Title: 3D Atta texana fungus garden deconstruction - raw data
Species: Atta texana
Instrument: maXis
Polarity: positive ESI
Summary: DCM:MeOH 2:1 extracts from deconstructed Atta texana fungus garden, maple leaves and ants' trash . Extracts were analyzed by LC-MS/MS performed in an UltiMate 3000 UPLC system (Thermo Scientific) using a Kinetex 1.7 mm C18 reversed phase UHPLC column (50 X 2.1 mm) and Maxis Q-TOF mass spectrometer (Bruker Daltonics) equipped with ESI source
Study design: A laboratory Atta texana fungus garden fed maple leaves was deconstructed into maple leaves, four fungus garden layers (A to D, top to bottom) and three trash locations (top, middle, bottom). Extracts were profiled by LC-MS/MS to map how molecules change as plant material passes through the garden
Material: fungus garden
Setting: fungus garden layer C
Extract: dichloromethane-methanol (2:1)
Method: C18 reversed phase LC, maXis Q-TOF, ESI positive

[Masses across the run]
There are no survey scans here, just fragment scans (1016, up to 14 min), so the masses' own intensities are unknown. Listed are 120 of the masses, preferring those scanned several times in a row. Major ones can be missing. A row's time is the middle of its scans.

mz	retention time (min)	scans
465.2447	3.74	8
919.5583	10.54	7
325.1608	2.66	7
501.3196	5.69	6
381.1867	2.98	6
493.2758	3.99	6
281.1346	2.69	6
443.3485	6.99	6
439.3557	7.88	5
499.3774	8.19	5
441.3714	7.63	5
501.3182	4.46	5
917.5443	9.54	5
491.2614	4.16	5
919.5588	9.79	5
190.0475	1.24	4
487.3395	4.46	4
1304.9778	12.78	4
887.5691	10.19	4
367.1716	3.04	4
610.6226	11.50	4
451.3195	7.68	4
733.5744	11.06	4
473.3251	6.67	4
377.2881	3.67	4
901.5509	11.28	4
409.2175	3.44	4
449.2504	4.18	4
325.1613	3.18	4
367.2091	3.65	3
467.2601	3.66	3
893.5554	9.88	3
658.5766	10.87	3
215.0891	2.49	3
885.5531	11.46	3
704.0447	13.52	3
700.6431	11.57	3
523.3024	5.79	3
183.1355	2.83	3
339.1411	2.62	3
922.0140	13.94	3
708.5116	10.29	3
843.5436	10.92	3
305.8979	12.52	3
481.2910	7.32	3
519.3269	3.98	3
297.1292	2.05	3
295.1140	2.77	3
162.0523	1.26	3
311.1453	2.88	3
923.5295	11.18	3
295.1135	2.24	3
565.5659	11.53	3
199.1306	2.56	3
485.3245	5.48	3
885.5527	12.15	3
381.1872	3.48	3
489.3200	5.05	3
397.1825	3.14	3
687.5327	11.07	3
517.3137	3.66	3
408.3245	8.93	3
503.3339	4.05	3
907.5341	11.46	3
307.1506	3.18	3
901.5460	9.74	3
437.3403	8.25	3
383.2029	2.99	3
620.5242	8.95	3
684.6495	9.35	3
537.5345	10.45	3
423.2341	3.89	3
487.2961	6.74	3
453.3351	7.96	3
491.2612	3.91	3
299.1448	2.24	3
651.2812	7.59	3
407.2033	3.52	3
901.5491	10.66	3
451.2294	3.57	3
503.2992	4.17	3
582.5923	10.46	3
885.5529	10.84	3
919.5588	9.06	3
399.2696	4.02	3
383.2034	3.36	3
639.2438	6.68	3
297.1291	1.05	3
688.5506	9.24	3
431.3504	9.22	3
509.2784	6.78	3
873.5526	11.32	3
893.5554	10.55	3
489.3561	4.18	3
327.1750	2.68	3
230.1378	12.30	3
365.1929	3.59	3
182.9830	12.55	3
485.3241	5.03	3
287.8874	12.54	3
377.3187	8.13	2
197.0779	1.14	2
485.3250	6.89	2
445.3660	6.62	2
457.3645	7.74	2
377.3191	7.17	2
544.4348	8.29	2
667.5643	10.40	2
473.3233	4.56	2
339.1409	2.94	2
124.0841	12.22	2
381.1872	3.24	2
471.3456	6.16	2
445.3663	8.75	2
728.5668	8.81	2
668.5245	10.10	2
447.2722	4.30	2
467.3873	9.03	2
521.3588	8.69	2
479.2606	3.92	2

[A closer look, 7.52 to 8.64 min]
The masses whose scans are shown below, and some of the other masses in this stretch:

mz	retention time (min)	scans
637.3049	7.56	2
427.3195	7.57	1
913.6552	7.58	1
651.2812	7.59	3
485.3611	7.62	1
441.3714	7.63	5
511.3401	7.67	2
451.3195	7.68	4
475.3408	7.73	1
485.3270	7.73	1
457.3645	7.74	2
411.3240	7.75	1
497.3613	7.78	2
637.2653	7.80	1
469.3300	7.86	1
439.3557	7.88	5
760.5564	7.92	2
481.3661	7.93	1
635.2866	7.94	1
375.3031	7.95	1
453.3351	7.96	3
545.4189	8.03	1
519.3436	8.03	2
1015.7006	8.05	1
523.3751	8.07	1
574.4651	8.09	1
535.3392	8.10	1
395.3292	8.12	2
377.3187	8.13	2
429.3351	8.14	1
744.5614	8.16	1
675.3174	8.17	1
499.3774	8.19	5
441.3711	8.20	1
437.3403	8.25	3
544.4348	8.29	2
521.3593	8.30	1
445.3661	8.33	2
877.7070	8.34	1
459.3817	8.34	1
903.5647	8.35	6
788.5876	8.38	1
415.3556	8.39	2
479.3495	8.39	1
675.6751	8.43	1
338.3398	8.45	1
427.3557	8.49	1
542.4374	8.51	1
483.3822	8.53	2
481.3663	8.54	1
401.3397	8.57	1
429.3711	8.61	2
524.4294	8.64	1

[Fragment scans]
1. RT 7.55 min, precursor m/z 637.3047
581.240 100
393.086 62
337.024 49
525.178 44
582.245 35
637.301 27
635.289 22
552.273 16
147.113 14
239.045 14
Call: Ion formula probably C33H51O8P2+. Estimated probability 0.58.
Assigned peaks: 239.045 C4H17O7P2+ | 337.024 C11H15O8P2+ | 393.086 C15H23O8P2+ | 525.178 C25H35O8P2+ | 581.240 C29H43O8P2+ (loss of C4H8) | 637.301 C33H51O8P2+ precursor
Ranked candidates for C33H50O8P2 [M+H]+: CC(C)(C)c1ccc(OP2(=O)OCC3(CO2)COP(=O)(Oc2ccc(C(C)(C)C)cc2C(C)(C)C)OC3)c(C(C)(C)C)c1 0.47 | other 0.53

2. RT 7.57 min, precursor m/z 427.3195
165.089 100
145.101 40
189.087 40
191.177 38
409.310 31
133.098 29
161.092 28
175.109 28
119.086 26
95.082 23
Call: Ion formula probably C28H43O3+. This scan alone may not settle the call. Much of the strong signal is not assigned to this ion.

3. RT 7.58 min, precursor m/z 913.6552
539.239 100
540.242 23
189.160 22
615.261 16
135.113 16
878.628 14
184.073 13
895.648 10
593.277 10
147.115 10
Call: Mass differences fit H2O to 895.648. By mass alone: 135.113 C5H15N2O2+.

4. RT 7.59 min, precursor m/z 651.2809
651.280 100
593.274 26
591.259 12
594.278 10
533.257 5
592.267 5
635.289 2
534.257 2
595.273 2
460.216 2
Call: Ion formula probably C37H39N4O7+. This scan alone may not settle the call. Estimated probability 0.73.
Assigned peaks: 533.257 C35H35NO4+• | 591.259 C35H35N4O5+ (loss of C2H4O2) | 593.274 C35H37N4O5+ (loss of C2H2O2) | 651.280 C37H39N4O7+ precursor

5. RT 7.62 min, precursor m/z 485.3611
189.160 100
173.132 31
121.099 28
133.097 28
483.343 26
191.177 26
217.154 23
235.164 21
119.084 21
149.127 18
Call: The ion is C31H49O4+. Much of the strong signal is not assigned to this ion.

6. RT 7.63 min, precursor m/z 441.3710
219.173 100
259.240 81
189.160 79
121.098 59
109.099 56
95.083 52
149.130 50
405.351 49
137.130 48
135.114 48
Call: The ion is C30H49O2+. This scan alone may not settle the call. Much of the strong signal is not assigned to this ion.

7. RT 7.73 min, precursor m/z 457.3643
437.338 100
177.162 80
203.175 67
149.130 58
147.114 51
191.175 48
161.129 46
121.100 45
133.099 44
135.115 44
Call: The ion is C30H49O3+. This scan alone may not settle the call. Much of the strong signal is not assigned to this ion.

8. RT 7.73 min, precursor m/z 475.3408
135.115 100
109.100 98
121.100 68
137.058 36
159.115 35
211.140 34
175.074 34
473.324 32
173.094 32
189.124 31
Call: Ion formula probably C29H47O5+. This scan alone may not settle the call. Much of the strong signal is not assigned to this ion.

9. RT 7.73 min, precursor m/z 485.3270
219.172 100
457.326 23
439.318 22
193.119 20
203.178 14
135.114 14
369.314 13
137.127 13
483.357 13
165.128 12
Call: Ion formula probably C30H45O5+. Much of the strong signal is not assigned to this ion.

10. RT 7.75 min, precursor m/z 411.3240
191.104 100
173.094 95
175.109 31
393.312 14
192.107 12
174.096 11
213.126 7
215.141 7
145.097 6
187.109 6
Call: The ion is C28H43O2+. This scan alone may not settle the call. Much of the strong signal is not assigned to this ion.

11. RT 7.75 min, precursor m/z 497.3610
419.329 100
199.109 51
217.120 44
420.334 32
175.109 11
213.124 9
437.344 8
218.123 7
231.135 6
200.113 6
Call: The ion is C32H49O4+. This scan alone may not settle the call. Much of the strong signal is not assigned to this ion.

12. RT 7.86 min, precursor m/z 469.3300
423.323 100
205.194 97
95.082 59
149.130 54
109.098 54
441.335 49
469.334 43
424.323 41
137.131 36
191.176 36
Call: Ion formula probably C30H45O4+. This ion alone may not settle the call. Much of the strong signal is not assigned to this ion.

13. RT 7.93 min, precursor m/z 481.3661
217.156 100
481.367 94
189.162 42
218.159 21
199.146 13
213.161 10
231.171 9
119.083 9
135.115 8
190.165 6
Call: The ion is C32H49O3+. This scan alone may not settle the call. Much of the strong signal is not assigned to this ion.

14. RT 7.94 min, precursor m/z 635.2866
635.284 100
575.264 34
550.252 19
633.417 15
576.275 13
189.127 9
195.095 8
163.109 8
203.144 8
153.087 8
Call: Ion formula probably C37H39N4O6+. This scan alone may not settle the call. Estimated probability 0.69.
Assigned peaks: 153.087 C4H13N2O4+ | 163.109 C6H15N2O3+ | 189.127 C13H17O+ | 203.144 C14H19O+ | 575.264 C35H35N4O4+ (loss of C2H4O2) | 635.284 C37H39N4O6+ precursor

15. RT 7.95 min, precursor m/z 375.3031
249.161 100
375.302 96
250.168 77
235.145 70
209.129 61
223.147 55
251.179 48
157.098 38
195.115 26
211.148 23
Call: Ion formula probably C28H39+. This scan alone may not settle the call. Much of the strong signal is not assigned to this ion.

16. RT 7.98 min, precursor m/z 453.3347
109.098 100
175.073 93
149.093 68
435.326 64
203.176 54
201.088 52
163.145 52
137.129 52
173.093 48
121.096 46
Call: Ion formula probably C30H45O3+. Much of the strong signal is not assigned to this ion.

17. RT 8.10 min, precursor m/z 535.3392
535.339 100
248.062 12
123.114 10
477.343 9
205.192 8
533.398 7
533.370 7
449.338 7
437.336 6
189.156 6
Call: Ion formula probably C32H48NaO5+.

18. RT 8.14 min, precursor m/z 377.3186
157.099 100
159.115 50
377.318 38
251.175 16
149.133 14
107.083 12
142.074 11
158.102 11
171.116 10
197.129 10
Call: Ion formula probably C28H41+. This ion alone may not settle the call. Much of the strong signal is not assigned to this ion.

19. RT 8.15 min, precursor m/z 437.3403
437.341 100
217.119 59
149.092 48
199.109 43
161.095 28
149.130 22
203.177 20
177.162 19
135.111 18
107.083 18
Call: The ion is C30H45O2+. This scan alone may not settle the call. Much of the strong signal is not assigned to this ion.

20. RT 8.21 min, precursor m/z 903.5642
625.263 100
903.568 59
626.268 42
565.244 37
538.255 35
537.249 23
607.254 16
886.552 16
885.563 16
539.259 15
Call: Ion C55H75N4O7+, likely [M+H]+ of C55H74N4O7; structure open. This scan alone may not settle the call. Estimated probability 0.72.
Assigned peaks: 537.249 C32H33N4O4+ | 538.255 C29H36N3O7+ | 565.244 C33H33N4O5+ | 607.254 C35H35N4O6+ | 625.263 C35H37N4O7+ | 903.568 C55H75N4O7+ precursor

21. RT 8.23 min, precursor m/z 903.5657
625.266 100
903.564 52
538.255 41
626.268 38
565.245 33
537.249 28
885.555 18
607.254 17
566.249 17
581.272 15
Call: Ion formula probably C55H75N4O7+. This scan alone may not settle the call. Estimated probability 0.77.
Assigned peaks: 537.249 C32H33N4O4+ | 538.255 C29H36N3O7+ | 565.245 C33H33N4O5+ | 566.249 C33H34N4O5+• | 581.272 C34H37N4O5+ | 607.254 C35H35N4O6+ | 625.266 C35H37N4O7+ | 885.555 C55H73N4O6+ (loss of H2O) | 903.564 C55H75N4O7+ precursor

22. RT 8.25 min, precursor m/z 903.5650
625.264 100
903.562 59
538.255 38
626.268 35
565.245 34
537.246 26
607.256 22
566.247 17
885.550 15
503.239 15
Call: Ion formula probably C55H75N4O7+. This scan alone may not settle the call. Estimated probability 0.78.
Assigned peaks: 503.239 C29H33N3O5+• | 537.246 C29H35N3O7+• | 538.255 C29H36N3O7+ | 565.245 C33H33N4O5+ | 607.256 C35H35N4O6+ | 625.264 C35H37N4O7+ | 885.550 C55H73N4O6+ (loss of H2O) | 903.562 C55H75N4O7+ precursor

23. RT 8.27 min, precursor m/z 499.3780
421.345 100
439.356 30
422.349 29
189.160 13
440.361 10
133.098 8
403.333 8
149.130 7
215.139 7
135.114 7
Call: The ion is C32H51O4+. This scan alone may not settle the call. Estimated probability 0.97.
Assigned peaks: 421.345 C30H45O+ (loss of C2H6O3) | 439.356 C30H47O2+ (loss of C2H4O2)

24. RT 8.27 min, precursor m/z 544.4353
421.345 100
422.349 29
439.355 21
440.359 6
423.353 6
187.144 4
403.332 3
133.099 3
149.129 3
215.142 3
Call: Ion C34H58NO4+, likely [M+NH4]+ of C34H54O4; structure open. Much of the strong signal is not assigned to this ion.

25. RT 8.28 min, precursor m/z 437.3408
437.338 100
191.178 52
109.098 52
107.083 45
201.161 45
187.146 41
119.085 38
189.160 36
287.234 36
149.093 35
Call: Ion formula probably C30H45O2+. Much of the strong signal is not assigned to this ion.

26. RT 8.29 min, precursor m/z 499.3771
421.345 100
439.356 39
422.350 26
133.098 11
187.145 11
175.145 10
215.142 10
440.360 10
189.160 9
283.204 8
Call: The ion is C32H51O4+. This scan alone may not settle the call. Estimated probability 0.97.
Assigned peaks: 421.345 C30H45O+ (loss of C2H6O3) | 439.356 C30H47O2+ (loss of C2H4O2)

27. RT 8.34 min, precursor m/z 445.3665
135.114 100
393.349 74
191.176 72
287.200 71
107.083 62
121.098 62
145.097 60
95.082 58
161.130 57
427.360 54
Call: Ion formula probably C29H49O3+. This scan alone may not settle the call. Much of the strong signal is not assigned to this ion.

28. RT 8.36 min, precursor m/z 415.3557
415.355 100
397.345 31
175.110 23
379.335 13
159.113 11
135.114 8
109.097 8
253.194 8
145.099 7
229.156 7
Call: The ion is C28H47O2+. This scan alone may not settle the call.

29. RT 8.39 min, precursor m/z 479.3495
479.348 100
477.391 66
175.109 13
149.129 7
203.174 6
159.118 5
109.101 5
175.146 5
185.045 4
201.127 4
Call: Ion formula probably C30H48NaO3+. This scan alone may not settle the call.

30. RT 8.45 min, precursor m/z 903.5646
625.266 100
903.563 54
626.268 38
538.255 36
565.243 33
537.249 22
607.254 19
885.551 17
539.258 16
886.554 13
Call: Ion formula probably C55H75N4O7+. This scan alone may not settle the call. Estimated probability 0.78.
Assigned peaks: 537.249 C32H33N4O4+ | 538.255 C29H36N3O7+ | 565.243 C33H33N4O5+ | 607.254 C35H35N4O6+ | 625.266 C35H37N4O7+ | 885.551 C55H73N4O6+ (loss of H2O) | 903.563 C55H75N4O7+ precursor

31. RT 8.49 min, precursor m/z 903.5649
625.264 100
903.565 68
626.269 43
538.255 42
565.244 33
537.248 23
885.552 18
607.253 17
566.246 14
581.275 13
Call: Ion formula probably C55H75N4O7+. This scan alone may not settle the call. Estimated probability 0.75.
Assigned peaks: 537.248 C32H33N4O4+ | 538.255 C29H36N3O7+ | 565.244 C33H33N4O5+ | 581.275 C34H37N4O5+ | 607.253 C35H35N4O6+ | 625.264 C35H37N4O7+ | 885.552 C55H73N4O6+ (loss of H2O) | 903.565 C55H75N4O7+ precursor

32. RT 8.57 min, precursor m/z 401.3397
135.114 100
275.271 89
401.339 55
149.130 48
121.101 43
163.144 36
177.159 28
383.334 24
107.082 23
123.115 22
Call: By mass alone: 163.144 C7H19N2O2+.

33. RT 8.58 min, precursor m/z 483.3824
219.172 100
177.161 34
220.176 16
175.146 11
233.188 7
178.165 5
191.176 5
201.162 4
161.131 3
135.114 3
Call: The ion is C32H51O3+. This scan alone may not settle the call.

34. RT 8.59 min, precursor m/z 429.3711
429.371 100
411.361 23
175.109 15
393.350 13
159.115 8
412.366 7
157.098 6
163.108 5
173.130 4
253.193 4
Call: The ion is C29H49O2+. This scan alone may not settle the call.

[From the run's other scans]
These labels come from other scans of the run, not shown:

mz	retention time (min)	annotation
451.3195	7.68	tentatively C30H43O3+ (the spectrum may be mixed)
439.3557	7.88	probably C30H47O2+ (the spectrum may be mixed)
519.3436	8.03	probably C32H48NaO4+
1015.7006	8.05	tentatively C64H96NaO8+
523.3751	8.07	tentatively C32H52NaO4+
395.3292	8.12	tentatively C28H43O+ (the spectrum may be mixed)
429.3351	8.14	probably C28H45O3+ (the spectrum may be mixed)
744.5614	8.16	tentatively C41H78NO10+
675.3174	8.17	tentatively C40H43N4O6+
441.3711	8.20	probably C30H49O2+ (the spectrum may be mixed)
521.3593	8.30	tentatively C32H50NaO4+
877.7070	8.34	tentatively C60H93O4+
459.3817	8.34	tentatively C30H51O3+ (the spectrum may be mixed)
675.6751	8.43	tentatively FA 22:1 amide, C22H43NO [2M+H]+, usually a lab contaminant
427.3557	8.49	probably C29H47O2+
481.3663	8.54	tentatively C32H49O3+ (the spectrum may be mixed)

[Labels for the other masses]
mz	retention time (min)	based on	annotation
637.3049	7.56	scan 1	tentatively C33H51O8P2+
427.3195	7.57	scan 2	tentatively C28H43O3+ (the spectrum may be mixed)
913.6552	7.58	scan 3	not assigned
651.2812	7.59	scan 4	tentatively C37H39N4O7+
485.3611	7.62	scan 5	probably C31H49O4+ (the spectrum may be mixed)
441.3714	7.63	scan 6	probably C30H49O2+ (the spectrum may be mixed)
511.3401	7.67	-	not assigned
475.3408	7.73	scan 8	tentatively C29H47O5+ (the spectrum may be mixed)
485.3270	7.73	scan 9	tentatively C30H45O5+ (the spectrum may be mixed)
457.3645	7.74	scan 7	probably C30H49O3+ (the spectrum may be mixed)
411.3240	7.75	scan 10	probably C28H43O2+ (the spectrum may be mixed)
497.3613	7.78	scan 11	probably C32H49O4+ (the spectrum may be mixed)
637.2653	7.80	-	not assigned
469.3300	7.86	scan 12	tentatively C30H45O4+ (the spectrum may be mixed)
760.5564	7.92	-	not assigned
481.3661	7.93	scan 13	probably C32H49O3+ (the spectrum may be mixed)
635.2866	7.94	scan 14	tentatively C37H39N4O6+
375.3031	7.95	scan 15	tentatively C28H39+ (the spectrum may be mixed)
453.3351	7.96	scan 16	tentatively C30H45O3+ (the spectrum may be mixed)
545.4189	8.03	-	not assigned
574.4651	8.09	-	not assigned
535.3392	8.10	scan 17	tentatively C32H48NaO5+
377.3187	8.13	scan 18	tentatively C28H41+ (the spectrum may be mixed)
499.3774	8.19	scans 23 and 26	probably C32H51O4+
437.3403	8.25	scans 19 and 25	probably C30H45O2+ (the spectrum may be mixed)
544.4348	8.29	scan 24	probably C34H54O4 [M+NH4]+ (the spectrum may be mixed)
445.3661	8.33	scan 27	tentatively C29H49O3+ (the spectrum may be mixed)
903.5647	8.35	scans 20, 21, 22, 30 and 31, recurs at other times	probably C55H74N4O7 [M+H]+ (perhaps background, or a peak's tail)
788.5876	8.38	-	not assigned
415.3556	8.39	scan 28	probably C28H47O2+
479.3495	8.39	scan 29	tentatively C30H48NaO3+
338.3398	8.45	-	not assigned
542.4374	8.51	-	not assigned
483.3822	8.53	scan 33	probably C32H51O3+
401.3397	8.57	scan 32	not assigned
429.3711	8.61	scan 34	probably C29H49O2+
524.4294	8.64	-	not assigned